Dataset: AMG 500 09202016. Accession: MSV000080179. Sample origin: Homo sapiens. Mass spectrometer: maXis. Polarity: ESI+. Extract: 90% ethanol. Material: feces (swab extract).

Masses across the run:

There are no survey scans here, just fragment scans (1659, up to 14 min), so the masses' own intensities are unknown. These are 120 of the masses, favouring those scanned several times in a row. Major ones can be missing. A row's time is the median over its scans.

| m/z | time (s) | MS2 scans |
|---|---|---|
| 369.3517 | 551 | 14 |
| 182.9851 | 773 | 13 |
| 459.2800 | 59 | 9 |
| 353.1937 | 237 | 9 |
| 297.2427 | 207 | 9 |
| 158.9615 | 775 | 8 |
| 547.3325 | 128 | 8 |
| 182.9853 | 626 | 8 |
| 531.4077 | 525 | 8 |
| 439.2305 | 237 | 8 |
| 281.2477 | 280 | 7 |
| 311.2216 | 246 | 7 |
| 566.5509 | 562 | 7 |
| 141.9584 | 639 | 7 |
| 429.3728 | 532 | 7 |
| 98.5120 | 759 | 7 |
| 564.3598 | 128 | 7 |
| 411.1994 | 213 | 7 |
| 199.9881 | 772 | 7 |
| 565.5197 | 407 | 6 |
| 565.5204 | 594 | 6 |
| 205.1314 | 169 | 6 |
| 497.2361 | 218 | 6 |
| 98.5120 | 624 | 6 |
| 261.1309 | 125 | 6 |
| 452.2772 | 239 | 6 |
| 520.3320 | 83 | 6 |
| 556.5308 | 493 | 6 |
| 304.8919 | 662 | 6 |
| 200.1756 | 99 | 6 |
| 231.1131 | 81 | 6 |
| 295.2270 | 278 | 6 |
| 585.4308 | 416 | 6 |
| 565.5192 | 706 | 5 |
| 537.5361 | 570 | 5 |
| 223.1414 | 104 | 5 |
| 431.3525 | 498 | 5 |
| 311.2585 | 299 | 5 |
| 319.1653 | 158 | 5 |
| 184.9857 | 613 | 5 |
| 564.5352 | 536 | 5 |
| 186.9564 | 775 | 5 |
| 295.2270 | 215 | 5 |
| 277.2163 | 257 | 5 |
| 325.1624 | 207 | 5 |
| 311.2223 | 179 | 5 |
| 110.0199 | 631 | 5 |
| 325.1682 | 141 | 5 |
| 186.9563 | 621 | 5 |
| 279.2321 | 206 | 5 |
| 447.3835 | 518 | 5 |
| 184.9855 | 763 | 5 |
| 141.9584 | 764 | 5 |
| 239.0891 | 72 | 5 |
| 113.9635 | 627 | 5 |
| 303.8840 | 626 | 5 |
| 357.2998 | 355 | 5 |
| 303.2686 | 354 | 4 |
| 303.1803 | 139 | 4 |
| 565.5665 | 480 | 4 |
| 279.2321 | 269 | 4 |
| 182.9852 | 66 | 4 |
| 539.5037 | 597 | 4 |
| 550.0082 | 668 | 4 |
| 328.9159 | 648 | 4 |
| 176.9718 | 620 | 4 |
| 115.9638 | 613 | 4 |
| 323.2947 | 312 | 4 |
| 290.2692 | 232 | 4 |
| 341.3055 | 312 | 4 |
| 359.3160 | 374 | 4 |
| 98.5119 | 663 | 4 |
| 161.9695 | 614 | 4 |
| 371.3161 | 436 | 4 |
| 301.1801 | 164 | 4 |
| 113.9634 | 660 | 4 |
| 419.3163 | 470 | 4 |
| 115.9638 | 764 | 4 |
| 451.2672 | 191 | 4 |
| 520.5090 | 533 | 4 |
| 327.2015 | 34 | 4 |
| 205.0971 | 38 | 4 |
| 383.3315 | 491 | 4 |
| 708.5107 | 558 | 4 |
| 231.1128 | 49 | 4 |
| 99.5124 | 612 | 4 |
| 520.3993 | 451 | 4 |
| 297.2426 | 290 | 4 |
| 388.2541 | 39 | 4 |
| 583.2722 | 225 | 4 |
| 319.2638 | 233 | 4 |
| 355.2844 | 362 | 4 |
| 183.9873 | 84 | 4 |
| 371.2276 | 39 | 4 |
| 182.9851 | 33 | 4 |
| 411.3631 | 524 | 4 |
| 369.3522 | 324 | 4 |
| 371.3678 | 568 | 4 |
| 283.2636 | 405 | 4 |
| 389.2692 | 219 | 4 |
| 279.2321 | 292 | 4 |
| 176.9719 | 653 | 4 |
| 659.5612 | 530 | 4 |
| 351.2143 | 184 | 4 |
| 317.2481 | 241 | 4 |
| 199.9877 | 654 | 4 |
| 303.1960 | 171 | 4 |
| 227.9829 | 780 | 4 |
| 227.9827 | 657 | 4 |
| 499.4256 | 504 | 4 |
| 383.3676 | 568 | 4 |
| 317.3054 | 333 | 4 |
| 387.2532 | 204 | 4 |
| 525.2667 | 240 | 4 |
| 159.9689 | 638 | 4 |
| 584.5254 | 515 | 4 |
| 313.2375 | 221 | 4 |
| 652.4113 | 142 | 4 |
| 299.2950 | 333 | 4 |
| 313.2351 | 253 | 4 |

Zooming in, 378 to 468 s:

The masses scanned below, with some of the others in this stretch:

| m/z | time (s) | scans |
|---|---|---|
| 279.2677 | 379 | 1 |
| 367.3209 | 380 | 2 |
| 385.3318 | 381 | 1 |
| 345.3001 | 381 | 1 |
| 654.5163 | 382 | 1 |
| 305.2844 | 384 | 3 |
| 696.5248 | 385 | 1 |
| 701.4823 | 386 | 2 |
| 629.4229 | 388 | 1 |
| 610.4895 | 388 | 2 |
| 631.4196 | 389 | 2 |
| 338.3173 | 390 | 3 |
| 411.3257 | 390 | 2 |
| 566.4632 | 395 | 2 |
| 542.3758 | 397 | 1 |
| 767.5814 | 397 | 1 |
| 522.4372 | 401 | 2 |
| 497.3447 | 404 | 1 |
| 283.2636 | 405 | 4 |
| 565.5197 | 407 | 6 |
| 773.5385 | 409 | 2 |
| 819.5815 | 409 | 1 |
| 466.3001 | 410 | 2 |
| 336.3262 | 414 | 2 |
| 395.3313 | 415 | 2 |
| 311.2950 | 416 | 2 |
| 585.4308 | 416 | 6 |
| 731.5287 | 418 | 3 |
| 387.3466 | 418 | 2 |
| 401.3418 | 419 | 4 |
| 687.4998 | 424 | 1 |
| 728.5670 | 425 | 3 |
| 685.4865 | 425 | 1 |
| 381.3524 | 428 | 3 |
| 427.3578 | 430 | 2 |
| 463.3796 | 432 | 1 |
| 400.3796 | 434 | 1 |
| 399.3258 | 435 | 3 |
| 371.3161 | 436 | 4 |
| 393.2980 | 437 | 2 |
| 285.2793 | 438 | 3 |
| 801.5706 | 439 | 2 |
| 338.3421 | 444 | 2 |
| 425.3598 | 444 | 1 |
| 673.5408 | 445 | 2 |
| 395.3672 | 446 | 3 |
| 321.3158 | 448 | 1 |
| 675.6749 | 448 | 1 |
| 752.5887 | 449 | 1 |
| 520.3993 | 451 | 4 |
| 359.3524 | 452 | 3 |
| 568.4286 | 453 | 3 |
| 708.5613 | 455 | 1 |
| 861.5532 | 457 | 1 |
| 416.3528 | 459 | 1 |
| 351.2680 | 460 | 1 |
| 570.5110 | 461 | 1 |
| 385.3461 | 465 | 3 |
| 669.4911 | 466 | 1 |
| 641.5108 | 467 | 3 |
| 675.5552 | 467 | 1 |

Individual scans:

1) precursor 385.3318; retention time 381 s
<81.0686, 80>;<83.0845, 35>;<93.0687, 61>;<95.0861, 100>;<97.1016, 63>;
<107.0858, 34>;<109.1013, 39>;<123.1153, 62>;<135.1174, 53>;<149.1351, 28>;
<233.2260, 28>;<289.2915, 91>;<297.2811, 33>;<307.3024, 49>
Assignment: Best ion formula, uncertain: C23H45O4+. Another ion of the same compound would help confirm this.

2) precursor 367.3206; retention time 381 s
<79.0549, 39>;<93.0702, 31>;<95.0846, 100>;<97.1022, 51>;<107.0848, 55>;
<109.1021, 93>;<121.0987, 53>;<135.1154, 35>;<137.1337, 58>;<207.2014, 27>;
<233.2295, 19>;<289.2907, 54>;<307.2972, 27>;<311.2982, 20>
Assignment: The ion is C23H43O3+.

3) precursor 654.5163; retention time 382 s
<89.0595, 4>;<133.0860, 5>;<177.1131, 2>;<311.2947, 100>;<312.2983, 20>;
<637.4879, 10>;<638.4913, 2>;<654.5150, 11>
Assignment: [M+NH4]+ of C34H68O10; probably CCCCCCCCCCCCCCCCCC(=O)OCCOCCOCCOCCOCCOCCOCCOCCO or a near isomer. Likely class: Fatty Acyls.
Annotated peaks:
  311.2947: C20H39O2+
  637.4879: C34H69O10+
  654.5150: C34H72NO10+ (precursor)

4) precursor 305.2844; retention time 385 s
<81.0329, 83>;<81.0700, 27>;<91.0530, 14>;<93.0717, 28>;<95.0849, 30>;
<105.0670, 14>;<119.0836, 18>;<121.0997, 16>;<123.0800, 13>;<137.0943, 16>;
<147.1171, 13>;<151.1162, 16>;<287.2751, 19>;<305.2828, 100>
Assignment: Best ion formula, uncertain: C21H37O+. This scan alone may not settle the call.

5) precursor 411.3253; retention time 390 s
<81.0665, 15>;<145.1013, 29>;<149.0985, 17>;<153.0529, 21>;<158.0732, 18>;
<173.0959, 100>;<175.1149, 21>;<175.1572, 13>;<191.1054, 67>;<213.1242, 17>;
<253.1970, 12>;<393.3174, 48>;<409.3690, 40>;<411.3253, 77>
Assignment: The ion is C28H43O2+.

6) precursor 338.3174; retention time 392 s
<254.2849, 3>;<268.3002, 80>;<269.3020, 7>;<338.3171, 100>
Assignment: Tentative formulas, best first: C20H40N3O+ 0.18.

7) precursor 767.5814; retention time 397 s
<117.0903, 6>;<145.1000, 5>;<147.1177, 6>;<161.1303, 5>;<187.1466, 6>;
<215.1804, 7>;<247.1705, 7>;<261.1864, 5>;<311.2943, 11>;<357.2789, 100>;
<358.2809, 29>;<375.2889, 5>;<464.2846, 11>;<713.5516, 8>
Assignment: No confident match or formula.

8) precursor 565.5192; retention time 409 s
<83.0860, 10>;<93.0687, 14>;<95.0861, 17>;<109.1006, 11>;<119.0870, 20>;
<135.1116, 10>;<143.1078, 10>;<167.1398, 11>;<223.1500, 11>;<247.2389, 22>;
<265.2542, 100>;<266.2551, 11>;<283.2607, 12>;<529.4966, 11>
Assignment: The ion is C36H69O4+. This scan alone may not settle the call.

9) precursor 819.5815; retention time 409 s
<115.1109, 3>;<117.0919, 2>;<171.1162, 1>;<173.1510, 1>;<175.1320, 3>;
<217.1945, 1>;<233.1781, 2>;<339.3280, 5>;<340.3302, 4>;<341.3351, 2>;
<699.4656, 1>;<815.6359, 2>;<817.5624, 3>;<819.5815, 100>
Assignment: Best ion formula, uncertain: C42H84NaO13+. Another ion of the same compound would help confirm this.

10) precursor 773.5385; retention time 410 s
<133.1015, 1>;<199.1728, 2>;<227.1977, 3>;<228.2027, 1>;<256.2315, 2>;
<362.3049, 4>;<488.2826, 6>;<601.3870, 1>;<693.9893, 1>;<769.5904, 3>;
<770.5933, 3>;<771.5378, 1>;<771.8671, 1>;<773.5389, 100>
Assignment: The ion is C40H78NaO12+. Another ion of the same compound would help confirm this.

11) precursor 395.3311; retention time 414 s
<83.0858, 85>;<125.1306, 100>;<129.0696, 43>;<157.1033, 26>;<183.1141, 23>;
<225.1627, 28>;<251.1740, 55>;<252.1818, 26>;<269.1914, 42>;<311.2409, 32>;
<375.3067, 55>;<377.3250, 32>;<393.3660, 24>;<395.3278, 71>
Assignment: Fragments with one fitting formula: 129.0696 C10H9+, 83.0858 C6H11+.

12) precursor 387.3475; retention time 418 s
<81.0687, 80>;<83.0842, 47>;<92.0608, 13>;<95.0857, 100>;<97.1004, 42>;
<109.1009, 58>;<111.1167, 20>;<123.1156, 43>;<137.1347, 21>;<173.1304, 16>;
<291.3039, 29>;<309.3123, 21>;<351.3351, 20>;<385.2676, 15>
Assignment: Best ion formula, uncertain: C23H47O4+. Another ion of the same compound would help confirm this.

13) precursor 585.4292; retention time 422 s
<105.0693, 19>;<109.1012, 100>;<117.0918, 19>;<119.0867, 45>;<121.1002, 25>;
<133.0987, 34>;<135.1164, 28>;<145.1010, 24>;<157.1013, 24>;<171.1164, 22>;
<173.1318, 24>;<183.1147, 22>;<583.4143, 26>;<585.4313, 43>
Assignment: [M+H]+ of C40H56O3; a weak lead is Antheraxanthin, CC(C=CC=C(C)C=CC1=C(C)CC(O)CC1(C)C)=CC=CC=C(C)C=CC=C(C)C=CC12OC1(C)CC(O)CC2(C)C or something close to it. Likely class: Prenol lipids.
Annotated peaks:
  105.0693: C8H9+
  109.1012: C8H13+
  117.0918: C6H13O2+
  121.1002: C9H13+
  135.1164: C10H15+
  145.1010: C11H13+
  157.1013: C12H13+
  171.1164: C13H15+
  173.1318: C13H17+
  585.4313: C40H57O3+ (precursor)

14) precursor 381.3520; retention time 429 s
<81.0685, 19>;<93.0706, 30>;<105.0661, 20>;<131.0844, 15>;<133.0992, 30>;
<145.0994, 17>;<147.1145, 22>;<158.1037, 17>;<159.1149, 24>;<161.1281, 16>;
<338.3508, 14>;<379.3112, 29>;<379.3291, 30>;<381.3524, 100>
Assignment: The ion is C28H45+. This scan alone may not settle the call. Some main peaks are unassigned, so the spectrum may be mixed.

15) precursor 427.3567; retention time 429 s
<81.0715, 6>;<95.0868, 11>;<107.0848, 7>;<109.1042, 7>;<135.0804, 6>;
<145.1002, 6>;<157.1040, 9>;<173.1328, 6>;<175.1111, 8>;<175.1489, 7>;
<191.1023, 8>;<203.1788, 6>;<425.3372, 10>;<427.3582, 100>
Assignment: Best ion formula, uncertain: C29H47O2+.

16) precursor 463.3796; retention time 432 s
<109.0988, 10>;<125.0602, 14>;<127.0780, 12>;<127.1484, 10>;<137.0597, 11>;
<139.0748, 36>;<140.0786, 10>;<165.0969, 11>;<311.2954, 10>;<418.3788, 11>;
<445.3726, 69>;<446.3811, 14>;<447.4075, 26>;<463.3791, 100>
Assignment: Best ion formula, uncertain: C29H51O4+. This scan alone may not settle the call.

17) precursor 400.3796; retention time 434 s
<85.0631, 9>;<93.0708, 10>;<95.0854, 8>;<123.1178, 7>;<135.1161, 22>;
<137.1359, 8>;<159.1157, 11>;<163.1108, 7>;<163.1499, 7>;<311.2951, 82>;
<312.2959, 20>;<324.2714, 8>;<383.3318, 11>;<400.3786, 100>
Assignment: Best ion formula, uncertain: C24H50NO3+. This scan alone may not settle the call.
Chance of each structure for C24H50NO3 [M]+:
  2-hydroxyethyl-dimethyl-(2-octadecanoyloxyethyl)azanium, CCCCCCCCCCCCCCCCCC(=O)OCC[N+](C)(C)CCO (31%)
  not listed (69%)
Annotated peaks:
  95.0854: C7H11+
  135.1161: C10H15+
  159.1157: C12H15+
  163.1108: C11H15O+
  311.2951: C20H39O2+
  400.3786: C24H50NO3+ (precursor)

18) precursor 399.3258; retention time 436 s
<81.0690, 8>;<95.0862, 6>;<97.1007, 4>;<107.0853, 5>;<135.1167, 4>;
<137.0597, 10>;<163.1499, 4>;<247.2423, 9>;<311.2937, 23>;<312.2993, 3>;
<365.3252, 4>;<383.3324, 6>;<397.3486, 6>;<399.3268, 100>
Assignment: The ion is C27H43O2+. Likely class: Steroids and steroid derivatives.
Chance of each structure:
  Calcitriol, C=C1C(=CC=C2CCCC3(C)C2CCC3C(C)CCCC(C)(C)O)CC(O)CC1O as [M+H-H2O]+ (25%)
  Secalciferol, C=C1CCC(O)CC1=CC=C1CCCC2(C)C1CCC2C(C)CCC(O)C(C)(C)O as [M+H-H2O]+ (18%)
  Tacalcitol, C=C1C(=CC=C2CCCC3(C)C2CCC3C(C)CCC(O)C(C)C)CC(O)CC1O as [M+H-H2O]+ (9%)
  CC(C)CCCC(C)C1CCC2C3CCC4=CC(=O)C(=O)CC4(C)C3CCC12C as [M+H]+ (5%)
  not listed (43%)
Annotated peaks:
  81.0690: C6H9+
  95.0862: C7H11+
  97.1007: C7H13+
  107.0853: C8H11+
  135.1167: C10H15+
  137.0597: C8H9O2+
  247.2423: C18H31+
  311.2937: C20H39O2+
  399.3268: C27H43O2+ (precursor)

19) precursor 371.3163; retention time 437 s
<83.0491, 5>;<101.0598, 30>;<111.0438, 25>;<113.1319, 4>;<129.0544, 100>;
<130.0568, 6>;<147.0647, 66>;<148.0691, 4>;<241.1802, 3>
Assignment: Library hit: Di(2-ethylhexyl) adipate; C22H42O4; [M+H]+; CCCCC(CC)COC(=O)CCCCC(=O)OCC(CC)CCCC. Compound class: Fatty Acyls.
Annotated peaks:
  101.0598: C5H9O2+
  111.0438: C6H7O2+
  129.0544: C6H9O3+
  147.0647: C6H11O4+
  241.1802: C14H25O3+ (piece *C(=O)CCCCC(=O)OCC(CC)CCCC)

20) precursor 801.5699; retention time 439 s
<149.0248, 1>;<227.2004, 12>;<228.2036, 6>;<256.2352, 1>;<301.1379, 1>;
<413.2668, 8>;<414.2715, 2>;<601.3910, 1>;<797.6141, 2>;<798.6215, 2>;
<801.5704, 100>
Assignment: [M+Na]+ of C42H82O12; a weak lead is CCCCCCCCCCCC(=O)OCCOCCOCCOCCOCCOCCOCCOCCOCCOC(=O)CCCCCCCCCCC or something close to it. This scan alone may not settle the call.
Annotated peaks:
  227.2004: C14H27O2+
  601.3910: C30H58NaO10+
  801.5704: C42H82NaO12+ (precursor)

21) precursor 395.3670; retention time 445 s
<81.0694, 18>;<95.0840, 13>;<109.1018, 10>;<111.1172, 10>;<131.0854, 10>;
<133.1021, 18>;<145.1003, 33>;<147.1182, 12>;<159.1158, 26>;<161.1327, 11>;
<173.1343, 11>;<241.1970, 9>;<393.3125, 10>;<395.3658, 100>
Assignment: Best ion formula, uncertain: C29H47+. Likely class: Steroids and steroid derivatives.
Chance of each structure:
  Ikshusterol, CCC(CCC(C)C1CCC2C3C(O)C=C4CC(O)CCC4(C)C3CCC12C)C(C)C as [M+H-2H2O]+ (19%)
  Stigmast-4-ene-3,6-diol, CCC(CCC(C)C1CCC2C3CC(O)C4=CC(O)CCC4(C)C3CCC12C)C(C)C as [M+H-2H2O]+ (4%)
  CCC(CCC(C)C1CCC2C3C=CC4=CC=CCC4(C)C3CCC12C)C(C)C as [M+H]+ (4%)
  not listed (73%)
Annotated peaks:
  81.0694: C6H9+
  109.1018: C8H13+
  111.1172: C8H15+
  131.0854: C10H11+
  145.1003: C11H13+
  159.1158: C12H15+
  161.1327: C12H17+
  395.3658: C29H47+ (precursor)

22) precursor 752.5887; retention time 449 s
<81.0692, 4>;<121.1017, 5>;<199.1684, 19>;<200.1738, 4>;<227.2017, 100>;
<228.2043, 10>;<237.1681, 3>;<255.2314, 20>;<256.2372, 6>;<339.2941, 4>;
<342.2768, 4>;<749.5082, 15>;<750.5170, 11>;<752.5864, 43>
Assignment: Best ion formula, uncertain: C40H82NO11+.

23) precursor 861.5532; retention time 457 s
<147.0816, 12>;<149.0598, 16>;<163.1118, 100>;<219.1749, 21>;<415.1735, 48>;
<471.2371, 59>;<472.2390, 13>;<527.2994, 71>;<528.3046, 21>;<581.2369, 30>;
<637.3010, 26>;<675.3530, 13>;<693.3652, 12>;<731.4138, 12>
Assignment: Fragments with one fitting formula: 163.1118 C11H15O+.

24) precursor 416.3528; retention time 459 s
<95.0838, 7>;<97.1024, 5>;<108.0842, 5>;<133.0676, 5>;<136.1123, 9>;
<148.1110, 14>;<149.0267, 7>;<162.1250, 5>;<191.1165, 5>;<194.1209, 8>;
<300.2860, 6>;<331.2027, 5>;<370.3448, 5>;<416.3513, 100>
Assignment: Best ion formula, uncertain: C27H46NO2+.

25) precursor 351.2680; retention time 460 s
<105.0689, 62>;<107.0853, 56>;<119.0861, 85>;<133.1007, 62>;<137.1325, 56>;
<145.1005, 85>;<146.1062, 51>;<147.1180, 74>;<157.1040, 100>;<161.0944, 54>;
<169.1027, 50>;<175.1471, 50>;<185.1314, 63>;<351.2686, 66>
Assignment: The ion is C25H35O+.

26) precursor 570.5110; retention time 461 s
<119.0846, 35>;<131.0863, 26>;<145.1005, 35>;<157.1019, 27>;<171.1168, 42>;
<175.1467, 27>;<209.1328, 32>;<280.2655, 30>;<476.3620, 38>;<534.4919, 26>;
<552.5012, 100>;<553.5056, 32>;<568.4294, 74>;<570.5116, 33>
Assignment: The ion is C34H68NO5+. This scan alone may not settle the call.

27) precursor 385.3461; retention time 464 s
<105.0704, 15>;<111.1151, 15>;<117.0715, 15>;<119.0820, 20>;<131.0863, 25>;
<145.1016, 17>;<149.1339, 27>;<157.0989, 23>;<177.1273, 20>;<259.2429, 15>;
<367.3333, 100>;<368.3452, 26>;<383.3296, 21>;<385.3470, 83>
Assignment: The ion is C27H45O+.

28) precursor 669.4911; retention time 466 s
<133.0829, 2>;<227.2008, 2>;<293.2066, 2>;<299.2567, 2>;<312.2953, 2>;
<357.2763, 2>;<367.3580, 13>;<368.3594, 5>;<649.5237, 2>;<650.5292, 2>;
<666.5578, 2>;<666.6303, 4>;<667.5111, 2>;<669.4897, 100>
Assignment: Best ion formula, uncertain: C36H70NaO9+. Another ion of the same compound would help confirm this.

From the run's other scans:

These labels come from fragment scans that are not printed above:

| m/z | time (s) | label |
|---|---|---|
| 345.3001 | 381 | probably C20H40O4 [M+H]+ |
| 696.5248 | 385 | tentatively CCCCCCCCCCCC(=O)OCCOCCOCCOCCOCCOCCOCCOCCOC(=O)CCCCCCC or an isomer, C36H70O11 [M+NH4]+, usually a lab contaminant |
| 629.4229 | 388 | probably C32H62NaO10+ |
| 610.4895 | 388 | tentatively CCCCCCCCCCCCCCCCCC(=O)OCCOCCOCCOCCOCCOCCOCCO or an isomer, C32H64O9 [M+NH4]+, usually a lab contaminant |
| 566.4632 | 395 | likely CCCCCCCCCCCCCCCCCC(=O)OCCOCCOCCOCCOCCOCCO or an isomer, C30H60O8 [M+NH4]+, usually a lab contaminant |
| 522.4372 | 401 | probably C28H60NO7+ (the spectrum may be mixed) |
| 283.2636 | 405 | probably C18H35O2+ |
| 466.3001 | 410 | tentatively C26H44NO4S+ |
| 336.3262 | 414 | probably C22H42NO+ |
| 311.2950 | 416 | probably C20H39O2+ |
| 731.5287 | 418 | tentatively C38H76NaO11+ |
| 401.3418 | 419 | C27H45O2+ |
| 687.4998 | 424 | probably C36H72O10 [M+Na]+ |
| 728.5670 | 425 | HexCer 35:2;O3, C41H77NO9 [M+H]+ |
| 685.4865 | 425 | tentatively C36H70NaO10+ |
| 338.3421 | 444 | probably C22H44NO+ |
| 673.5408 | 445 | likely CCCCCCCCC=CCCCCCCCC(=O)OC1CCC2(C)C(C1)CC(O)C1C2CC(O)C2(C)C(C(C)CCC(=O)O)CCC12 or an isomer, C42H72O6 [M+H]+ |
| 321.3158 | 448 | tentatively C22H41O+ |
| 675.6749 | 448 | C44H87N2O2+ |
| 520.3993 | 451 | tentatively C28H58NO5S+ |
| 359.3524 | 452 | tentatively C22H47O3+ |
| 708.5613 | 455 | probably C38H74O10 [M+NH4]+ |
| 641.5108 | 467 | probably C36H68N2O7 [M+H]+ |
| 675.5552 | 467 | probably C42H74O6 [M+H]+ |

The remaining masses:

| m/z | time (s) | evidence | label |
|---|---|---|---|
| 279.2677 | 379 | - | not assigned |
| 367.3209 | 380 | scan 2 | probably C23H43O3+ |
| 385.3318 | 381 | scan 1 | tentatively C23H45O4+ |
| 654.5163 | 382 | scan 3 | likely CCCCCCCCCCCCCCCCCC(=O)OCCOCCOCCOCCOCCOCCOCCOCCO or an isomer, C34H68O10 [M+NH4]+, usually a lab contaminant |
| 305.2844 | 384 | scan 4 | tentatively C21H37O+ |
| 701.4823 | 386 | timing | probably [M+Na]+ of the molecule that gives 696.5248 (C36H70O11), usually a lab contaminant |
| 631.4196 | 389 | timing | probably [M+K]+ of the molecule that gives 610.4895 (tentatively CCCCCCCCCCCCCCCCCC(=O)OCCOCCOCCOCCOCCOCCOCCO or an isomer), usually a lab contaminant |
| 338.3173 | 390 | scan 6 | not assigned |
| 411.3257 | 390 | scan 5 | probably C28H43O2+ |
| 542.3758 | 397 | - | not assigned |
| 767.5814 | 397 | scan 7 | not assigned |
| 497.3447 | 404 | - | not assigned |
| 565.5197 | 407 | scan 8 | probably C36H69O4+ |
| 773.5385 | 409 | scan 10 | probably C40H78NaO12+ |
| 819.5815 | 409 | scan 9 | tentatively C42H84NaO13+ |
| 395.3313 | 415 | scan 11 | not assigned |
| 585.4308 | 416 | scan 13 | tentatively Antheraxanthin or an isomer, C40H56O3 [M+H]+ |
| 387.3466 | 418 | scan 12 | tentatively C23H47O4+ |
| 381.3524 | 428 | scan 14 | probably C28H45+ (the spectrum may be mixed) |
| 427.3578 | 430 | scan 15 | tentatively C29H47O2+ |
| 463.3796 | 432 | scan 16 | tentatively C29H51O4+ |
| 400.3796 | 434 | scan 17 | tentatively C24H50NO3+ |
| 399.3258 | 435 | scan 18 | C27H43O2+ |
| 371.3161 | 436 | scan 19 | putatively Di(2-ethylhexyl) adipate, C22H42O4 [M+H]+, usually a lab contaminant |
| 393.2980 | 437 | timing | probably [M+Na]+ of the molecule that gives 371.3161 (putatively Di(2-ethylhexyl) adipate), usually a lab contaminant |
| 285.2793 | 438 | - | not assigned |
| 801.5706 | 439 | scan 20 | tentatively CCCCCCCCCCCC(=O)OCCOCCOCCOCCOCCOCCOCCOCCOCCOC(=O)CCCCCCCCCCC or an isomer, C42H82O12 [M+Na]+, usually a lab contaminant |
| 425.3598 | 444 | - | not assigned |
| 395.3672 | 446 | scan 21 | tentatively C29H47+ |
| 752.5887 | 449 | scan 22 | tentatively C40H82NO11+ |
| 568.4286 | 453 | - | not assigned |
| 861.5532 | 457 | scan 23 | not assigned |
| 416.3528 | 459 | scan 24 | tentatively C27H46NO2+ |
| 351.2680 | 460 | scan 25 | probably C25H35O+ |
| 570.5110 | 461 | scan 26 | probably C34H68NO5+ |
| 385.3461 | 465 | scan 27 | probably C27H45O+ |
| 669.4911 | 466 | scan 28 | tentatively C36H70NaO9+ |

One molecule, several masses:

- At 385 s, 2 masses probably come from one molecule, tentatively CCCCCCCCCCCC(=O)OCCOCCOCCOCCOCCOCCOCCOCCOC(=O)CCCCCCC or an isomer (C36H70O11), usually a lab contaminant: 696.5248 [M+NH4]+ and 701.4823 [M+Na]+.
- At 388 s, 2 masses probably come from one molecule, tentatively CCCCCCCCCCCCCCCCCC(=O)OCCOCCOCCOCCOCCOCCOCCO or an isomer (C32H64O9), usually a lab contaminant: 610.4895 [M+NH4]+ and 631.4196 [M+K]+.
- At 436 s, 2 masses probably come from one molecule, putatively Di(2-ethylhexyl) adipate (C22H42O4), usually a lab contaminant: 371.3161 [M+H]+ and 393.2980 [M+Na]+.